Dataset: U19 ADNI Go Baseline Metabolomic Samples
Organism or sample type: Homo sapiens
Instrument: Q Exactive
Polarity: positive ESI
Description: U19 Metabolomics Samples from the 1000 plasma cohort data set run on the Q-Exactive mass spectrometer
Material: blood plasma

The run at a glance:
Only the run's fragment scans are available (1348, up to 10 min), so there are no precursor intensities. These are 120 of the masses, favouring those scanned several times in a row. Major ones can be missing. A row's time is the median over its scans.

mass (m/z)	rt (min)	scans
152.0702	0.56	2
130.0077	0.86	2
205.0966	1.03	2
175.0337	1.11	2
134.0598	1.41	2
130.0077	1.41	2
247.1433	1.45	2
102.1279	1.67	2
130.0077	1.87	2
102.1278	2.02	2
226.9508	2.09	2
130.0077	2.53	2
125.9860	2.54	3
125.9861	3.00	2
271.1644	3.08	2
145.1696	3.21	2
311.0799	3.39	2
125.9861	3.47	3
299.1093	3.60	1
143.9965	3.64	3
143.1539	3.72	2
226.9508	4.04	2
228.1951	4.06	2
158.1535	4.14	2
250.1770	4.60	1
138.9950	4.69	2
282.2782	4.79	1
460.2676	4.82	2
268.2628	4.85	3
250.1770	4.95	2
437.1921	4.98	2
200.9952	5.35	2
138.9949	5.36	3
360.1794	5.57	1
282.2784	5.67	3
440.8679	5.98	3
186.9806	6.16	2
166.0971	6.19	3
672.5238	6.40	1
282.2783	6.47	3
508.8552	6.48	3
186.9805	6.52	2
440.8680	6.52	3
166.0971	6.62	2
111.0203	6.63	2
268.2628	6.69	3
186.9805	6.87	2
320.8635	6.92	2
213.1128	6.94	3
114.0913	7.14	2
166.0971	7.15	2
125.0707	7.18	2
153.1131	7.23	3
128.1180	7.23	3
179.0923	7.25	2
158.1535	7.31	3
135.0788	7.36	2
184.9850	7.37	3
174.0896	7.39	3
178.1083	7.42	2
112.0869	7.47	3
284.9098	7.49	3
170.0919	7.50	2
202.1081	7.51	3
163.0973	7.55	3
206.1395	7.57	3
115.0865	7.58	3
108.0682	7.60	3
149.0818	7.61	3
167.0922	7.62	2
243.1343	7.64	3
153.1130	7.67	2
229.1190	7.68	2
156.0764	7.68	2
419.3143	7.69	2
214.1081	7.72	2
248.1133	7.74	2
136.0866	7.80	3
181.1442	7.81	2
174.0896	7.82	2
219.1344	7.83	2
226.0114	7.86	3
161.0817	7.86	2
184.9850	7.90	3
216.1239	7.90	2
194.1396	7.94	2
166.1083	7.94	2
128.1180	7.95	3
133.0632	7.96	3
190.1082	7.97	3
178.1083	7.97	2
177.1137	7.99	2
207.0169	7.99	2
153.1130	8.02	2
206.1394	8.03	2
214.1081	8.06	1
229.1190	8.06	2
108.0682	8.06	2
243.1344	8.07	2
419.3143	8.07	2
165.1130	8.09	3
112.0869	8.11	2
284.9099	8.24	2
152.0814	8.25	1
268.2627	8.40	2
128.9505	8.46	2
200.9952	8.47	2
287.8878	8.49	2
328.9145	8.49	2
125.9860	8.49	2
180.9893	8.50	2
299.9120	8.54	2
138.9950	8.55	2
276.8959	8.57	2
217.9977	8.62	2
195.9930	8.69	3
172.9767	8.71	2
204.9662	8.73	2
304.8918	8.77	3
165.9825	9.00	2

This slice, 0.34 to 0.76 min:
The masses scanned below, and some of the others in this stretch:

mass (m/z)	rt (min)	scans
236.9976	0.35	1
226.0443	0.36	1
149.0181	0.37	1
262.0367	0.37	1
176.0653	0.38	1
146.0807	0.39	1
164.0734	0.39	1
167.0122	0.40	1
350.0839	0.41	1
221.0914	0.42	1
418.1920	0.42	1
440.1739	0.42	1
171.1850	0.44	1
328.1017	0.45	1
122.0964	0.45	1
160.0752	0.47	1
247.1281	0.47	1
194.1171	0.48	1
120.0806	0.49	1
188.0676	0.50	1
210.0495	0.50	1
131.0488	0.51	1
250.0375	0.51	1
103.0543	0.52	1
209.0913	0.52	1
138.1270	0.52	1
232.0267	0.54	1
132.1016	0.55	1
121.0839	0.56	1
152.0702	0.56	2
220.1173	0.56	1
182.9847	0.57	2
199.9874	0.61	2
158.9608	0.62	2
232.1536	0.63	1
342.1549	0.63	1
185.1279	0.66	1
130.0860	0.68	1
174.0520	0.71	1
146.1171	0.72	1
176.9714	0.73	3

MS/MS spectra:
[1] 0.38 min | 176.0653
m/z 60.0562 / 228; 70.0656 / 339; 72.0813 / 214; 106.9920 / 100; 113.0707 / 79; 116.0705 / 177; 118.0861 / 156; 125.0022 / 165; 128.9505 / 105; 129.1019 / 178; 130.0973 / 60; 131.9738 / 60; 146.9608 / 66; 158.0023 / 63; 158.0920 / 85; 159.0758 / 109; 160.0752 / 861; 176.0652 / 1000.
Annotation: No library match. No formula scored well. Small ions: 113.0707 C5H9N2O+.

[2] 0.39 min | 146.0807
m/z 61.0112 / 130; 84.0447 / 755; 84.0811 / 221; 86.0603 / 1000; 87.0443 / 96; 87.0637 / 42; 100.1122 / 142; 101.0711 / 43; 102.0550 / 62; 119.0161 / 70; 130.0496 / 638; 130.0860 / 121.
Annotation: Fragments: 130.0496 C5H8NO3+, 86.0603 C4H8NO+, 84.0447 C4H6NO+. Likely 4-acetamidobutanoate, CC(=O)NCCCC(=O)O (C6H11NO3, [M+H]+). Confidence 0.83.
Structure candidates for C6H11NO3 [M+H]+, most likely first: 4-acetamidobutanoate, CC(=O)NCCCC(=O)O: 0.83 | not listed: 0.17

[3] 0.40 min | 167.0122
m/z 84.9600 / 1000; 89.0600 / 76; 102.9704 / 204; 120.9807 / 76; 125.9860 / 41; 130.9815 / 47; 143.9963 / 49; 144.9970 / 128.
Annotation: Reads as inorganic or metal-containing ion. Confidence 0.80.

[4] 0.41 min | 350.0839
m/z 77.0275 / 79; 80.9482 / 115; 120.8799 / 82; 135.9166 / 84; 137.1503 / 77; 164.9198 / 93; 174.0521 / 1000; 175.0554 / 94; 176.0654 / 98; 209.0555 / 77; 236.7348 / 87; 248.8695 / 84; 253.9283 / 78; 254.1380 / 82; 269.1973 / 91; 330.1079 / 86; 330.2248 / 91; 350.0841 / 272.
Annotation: [M+Na]+ of C14H17NO8; a weak lead is Acetaminophen glucuronide, CC(=O)Nc1ccc(OC2OC(C(=O)O)C(O)C(O)C2O)cc1 or something close to it. Confidence 0.55.
Structure candidates for C14H17NO8 [M+Na]+, most likely first: Acetaminophen glucuronide, CC(=O)Nc1ccc(OC2OC(C(=O)O)C(O)C(O)C2O)cc1: 0.33 | not listed: 0.67

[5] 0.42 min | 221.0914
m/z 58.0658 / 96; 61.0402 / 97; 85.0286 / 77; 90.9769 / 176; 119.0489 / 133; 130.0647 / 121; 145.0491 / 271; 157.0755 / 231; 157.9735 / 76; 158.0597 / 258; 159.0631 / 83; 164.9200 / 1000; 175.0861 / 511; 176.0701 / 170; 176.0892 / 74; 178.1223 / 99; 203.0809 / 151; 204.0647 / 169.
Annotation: Fragments: 175.0861 C10H11N2O+, 158.0597 C10H8NO+. Ion C11H13N2O3+, likely [M+H]+ of C11H12N2O3; structure open. Confidence 0.96.
Structure candidates for C11H12N2O3 [M+H]+, most likely first: Oxindolylalanine, NC(CC1C(=O)Nc2ccccc21)C(=O)O: 0.27 | 2-amino-3-(3-hydroxyindol-3-yl)propanoic acid, NC(CC1(O)C=Nc2ccccc21)C(=O)O: 0.06 | O=CC1CC2(O)c3ccccc3NC2(O)N1: 0.05 | O=C(O)C1CC2(O)c3ccccc3NC2N1: 0.04 | not listed: 0.58

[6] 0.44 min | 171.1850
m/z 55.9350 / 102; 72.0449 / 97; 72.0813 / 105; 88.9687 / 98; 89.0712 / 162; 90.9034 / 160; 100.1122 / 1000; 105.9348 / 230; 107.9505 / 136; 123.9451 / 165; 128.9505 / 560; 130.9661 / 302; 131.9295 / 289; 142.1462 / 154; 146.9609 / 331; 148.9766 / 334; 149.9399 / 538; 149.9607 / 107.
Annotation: Peaks explained: 100.1122 C6H14N+, 72.0813 C4H10N+. Ion C10H23N2+, likely [M+H]+ of C10H22N2; structure open. Much of the strong signal is not assigned to this ion.

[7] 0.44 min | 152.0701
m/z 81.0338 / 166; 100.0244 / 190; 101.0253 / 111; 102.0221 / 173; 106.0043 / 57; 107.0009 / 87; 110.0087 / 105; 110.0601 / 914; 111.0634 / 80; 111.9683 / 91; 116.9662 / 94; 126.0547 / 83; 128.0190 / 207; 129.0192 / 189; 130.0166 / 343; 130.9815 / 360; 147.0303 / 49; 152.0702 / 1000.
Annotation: Assigned product ions: 126.0547 C6H8NO2+, 110.0601 C6H8NO+, 81.0338 C5H5O+. Tentatively Acetaminophen, CC(=O)Nc1ccc(O)cc1 (C8H9NO2, [M+H]+).

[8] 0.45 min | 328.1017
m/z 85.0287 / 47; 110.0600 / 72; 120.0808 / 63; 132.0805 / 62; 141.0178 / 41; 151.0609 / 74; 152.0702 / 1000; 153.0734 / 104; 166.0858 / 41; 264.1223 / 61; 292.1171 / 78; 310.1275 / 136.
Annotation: Appears at about the same time as scan 4, and together they fit one molecule, C14H17NO8, as [M+Na]+ there and [M+H]+ here. Assigned product ions: 152.0702 C8H10NO2+, 141.0178 C6H5O4+, 110.0600 C6H8NO+, 85.0287 C4H5O2+. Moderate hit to Acetaminophen glucuronide, CC(=O)Nc1ccc(OC2OC(C(=O)O)C(O)C(O)C2O)cc1; C14H17NO8 as [M+H]+. The formula is firmer than the structure.

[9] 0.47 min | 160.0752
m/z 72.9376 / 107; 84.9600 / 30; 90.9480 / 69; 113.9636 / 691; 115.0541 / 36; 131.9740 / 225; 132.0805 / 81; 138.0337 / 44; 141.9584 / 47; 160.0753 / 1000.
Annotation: Assigned product ions: 132.0805 C9H10N+, 115.0541 C9H7+. Composition C10H10NO+; not identified further. Much of the strong signal is not assigned to this ion.

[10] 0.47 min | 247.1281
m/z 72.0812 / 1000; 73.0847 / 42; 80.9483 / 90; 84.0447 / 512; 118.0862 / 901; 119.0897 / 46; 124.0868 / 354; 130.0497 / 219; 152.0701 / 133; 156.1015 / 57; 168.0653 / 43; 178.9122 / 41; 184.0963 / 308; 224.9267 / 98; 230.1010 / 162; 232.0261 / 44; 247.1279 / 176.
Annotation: Assigned ions: 118.0862 C5H12NO2+, 84.0447 C4H6NO+, 72.0812 C4H10N+. Tentatively gamma-glutamylvaline, CC(C)C(NC(=O)CCC(N)C(=O)O)C(=O)O (C10H18N2O5, [M+H]+). Confidence 0.69.
Structure candidates for C10H18N2O5 [M+H]+, most likely first: gamma-glutamylvaline, CC(C)C(NC(=O)CCC(N)C(=O)O)C(=O)O: 0.69 | 2-amino-5-[[(1S)-1-carboxybutyl]amino]-5-oxopentanoic acid, CCCC(NC(=O)CCC(N)C(=O)O)C(=O)O: 0.04 | not listed: 0.27

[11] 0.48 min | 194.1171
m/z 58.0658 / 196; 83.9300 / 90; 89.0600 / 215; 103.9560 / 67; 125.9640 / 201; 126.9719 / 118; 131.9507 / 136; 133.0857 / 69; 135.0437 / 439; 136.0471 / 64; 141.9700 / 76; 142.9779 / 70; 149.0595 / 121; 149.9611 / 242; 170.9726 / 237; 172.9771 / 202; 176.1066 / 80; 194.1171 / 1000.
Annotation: Composition C11H16NO2+; not identified further. A better scan would help confirm this.

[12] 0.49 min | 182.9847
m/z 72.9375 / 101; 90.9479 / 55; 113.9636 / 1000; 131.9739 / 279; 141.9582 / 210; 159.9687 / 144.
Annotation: Reads as inorganic or metal-containing ion. Confidence 0.80.

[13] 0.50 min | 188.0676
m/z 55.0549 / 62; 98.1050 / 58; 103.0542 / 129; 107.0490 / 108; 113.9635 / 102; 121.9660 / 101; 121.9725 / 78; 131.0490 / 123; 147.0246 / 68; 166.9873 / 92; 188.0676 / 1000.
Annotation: Ion formula probably C9H11NNaO2+. A better scan would help confirm this.

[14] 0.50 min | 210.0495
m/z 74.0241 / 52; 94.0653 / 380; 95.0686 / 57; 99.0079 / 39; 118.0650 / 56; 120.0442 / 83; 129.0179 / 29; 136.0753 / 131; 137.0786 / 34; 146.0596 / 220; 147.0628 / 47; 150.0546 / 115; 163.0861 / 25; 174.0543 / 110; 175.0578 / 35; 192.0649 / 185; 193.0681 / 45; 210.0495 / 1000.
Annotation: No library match. No formula scored well. Small ions: 129.0179 C5H5O4+, 99.0079 C4H3O3+, 74.0241 C2H4NO2+.

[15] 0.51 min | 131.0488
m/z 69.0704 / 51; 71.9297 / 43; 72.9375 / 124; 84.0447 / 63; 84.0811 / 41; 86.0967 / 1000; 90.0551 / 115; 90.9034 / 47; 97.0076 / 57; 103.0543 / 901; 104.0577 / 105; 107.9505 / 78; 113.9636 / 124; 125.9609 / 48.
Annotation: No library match. No formula scored well. Precursor loses CO to 103.0543. Small ions: 103.0543 C8H7+.

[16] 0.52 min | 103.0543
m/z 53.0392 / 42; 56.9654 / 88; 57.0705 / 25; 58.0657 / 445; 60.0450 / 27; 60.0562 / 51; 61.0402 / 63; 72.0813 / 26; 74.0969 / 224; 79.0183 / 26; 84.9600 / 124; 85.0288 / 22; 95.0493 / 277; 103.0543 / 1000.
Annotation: Ion formula probably C8H7+. This spectrum alone may not be enough to confirm it.

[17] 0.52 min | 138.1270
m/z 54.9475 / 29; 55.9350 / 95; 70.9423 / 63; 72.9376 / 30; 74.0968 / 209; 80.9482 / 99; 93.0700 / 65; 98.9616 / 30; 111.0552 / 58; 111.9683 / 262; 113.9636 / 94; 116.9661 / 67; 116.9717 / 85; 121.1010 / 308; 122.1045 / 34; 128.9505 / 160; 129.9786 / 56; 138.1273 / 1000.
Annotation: Assigned ions: 121.1010 C9H13+, 93.0700 C7H9+, 74.0968 C4H12N+. Composition C9H16N+; not identified further.

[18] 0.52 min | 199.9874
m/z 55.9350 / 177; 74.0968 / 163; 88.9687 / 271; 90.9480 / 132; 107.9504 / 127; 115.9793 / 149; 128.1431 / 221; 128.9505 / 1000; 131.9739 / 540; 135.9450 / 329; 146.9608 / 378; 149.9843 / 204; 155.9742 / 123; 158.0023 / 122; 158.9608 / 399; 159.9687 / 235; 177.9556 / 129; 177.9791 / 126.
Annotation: Reads as inorganic or metal-containing ion. Confidence 0.80.

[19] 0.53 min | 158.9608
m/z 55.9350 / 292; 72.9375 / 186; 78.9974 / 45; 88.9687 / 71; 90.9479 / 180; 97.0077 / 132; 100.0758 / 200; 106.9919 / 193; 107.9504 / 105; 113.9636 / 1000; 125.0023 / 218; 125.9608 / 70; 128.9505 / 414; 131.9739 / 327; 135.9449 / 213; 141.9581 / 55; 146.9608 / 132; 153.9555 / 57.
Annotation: Reads as inorganic or metal-containing ion. Confidence 0.80.

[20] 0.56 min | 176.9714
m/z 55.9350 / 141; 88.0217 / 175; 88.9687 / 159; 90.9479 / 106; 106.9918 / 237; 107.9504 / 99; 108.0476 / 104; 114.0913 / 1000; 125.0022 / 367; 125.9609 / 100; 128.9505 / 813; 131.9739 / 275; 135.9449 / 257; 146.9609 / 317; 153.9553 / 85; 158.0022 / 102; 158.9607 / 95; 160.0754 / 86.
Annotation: Reads as inorganic or metal-containing ion. Confidence 0.80.

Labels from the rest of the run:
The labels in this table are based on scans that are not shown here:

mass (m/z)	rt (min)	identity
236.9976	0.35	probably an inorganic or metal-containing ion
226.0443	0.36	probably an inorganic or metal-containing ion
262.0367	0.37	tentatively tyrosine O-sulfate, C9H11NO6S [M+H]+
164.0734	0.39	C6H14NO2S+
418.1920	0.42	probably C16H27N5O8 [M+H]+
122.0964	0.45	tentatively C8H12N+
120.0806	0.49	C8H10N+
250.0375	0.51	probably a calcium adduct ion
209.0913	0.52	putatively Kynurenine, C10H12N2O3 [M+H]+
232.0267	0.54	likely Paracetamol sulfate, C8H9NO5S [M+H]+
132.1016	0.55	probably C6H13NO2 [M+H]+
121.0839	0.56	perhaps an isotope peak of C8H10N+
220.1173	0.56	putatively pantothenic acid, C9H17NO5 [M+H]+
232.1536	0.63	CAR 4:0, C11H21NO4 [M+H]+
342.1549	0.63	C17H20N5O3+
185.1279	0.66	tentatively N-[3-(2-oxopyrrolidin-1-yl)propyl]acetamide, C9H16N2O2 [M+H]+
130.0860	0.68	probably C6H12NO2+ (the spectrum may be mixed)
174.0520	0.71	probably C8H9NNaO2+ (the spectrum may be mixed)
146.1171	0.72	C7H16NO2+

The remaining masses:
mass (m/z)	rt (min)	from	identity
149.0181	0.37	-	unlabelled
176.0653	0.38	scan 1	unlabelled
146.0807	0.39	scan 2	likely 4-acetamidobutanoate, C6H11NO3 [M+H]+
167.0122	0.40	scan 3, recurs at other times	probably an inorganic or metal-containing ion (perhaps background, or a peak's tail)
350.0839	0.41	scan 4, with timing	probably [M+Na]+ of the molecule that gives 328.1017 (tentatively Acetaminophen glucuronide or an isomer)
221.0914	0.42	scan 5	probably C11H12N2O3 [M+H]+
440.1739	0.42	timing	probably [M+Na]+ of the molecule that gives 418.1920 (C16H27N5O8)
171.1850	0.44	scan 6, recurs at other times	probably C10H22N2 [M+H]+ (the spectrum may be mixed) (perhaps background, or a peak's tail)
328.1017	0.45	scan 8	tentatively Acetaminophen glucuronide or an isomer, C14H17NO8 [M+H]+
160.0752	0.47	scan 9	probably C10H10NO+ (the spectrum may be mixed)
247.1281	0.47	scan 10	tentatively gamma-glutamylvaline, C10H18N2O5 [M+H]+
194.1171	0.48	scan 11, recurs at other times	probably C11H16NO2+ (perhaps background, or a peak's tail)
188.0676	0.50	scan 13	tentatively C9H11NNaO2+
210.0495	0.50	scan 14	unlabelled
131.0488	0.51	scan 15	unlabelled
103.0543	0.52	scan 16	tentatively C8H7+
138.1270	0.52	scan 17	probably C9H16N+
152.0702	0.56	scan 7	tentatively Acetaminophen, C8H9NO2 [M+H]+
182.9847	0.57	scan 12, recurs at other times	probably an inorganic or metal-containing ion (perhaps background, or a peak's tail)
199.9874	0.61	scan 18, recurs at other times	probably an inorganic or metal-containing ion (perhaps background, or a peak's tail)
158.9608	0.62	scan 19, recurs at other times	probably an inorganic or metal-containing ion (perhaps background, or a peak's tail)
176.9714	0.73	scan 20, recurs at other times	probably an inorganic or metal-containing ion (perhaps background, or a peak's tail)

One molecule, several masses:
- At 0.42 min, 2 masses probably come from one molecule, C16H27N5O8: 418.1920 [M+H]+ and 440.1739 [M+Na]+.
- At 0.45 min, 2 masses probably come from one molecule, tentatively Acetaminophen glucuronide or an isomer (C14H17NO8): 328.1017 [M+H]+ and 350.0839 [M+Na]+.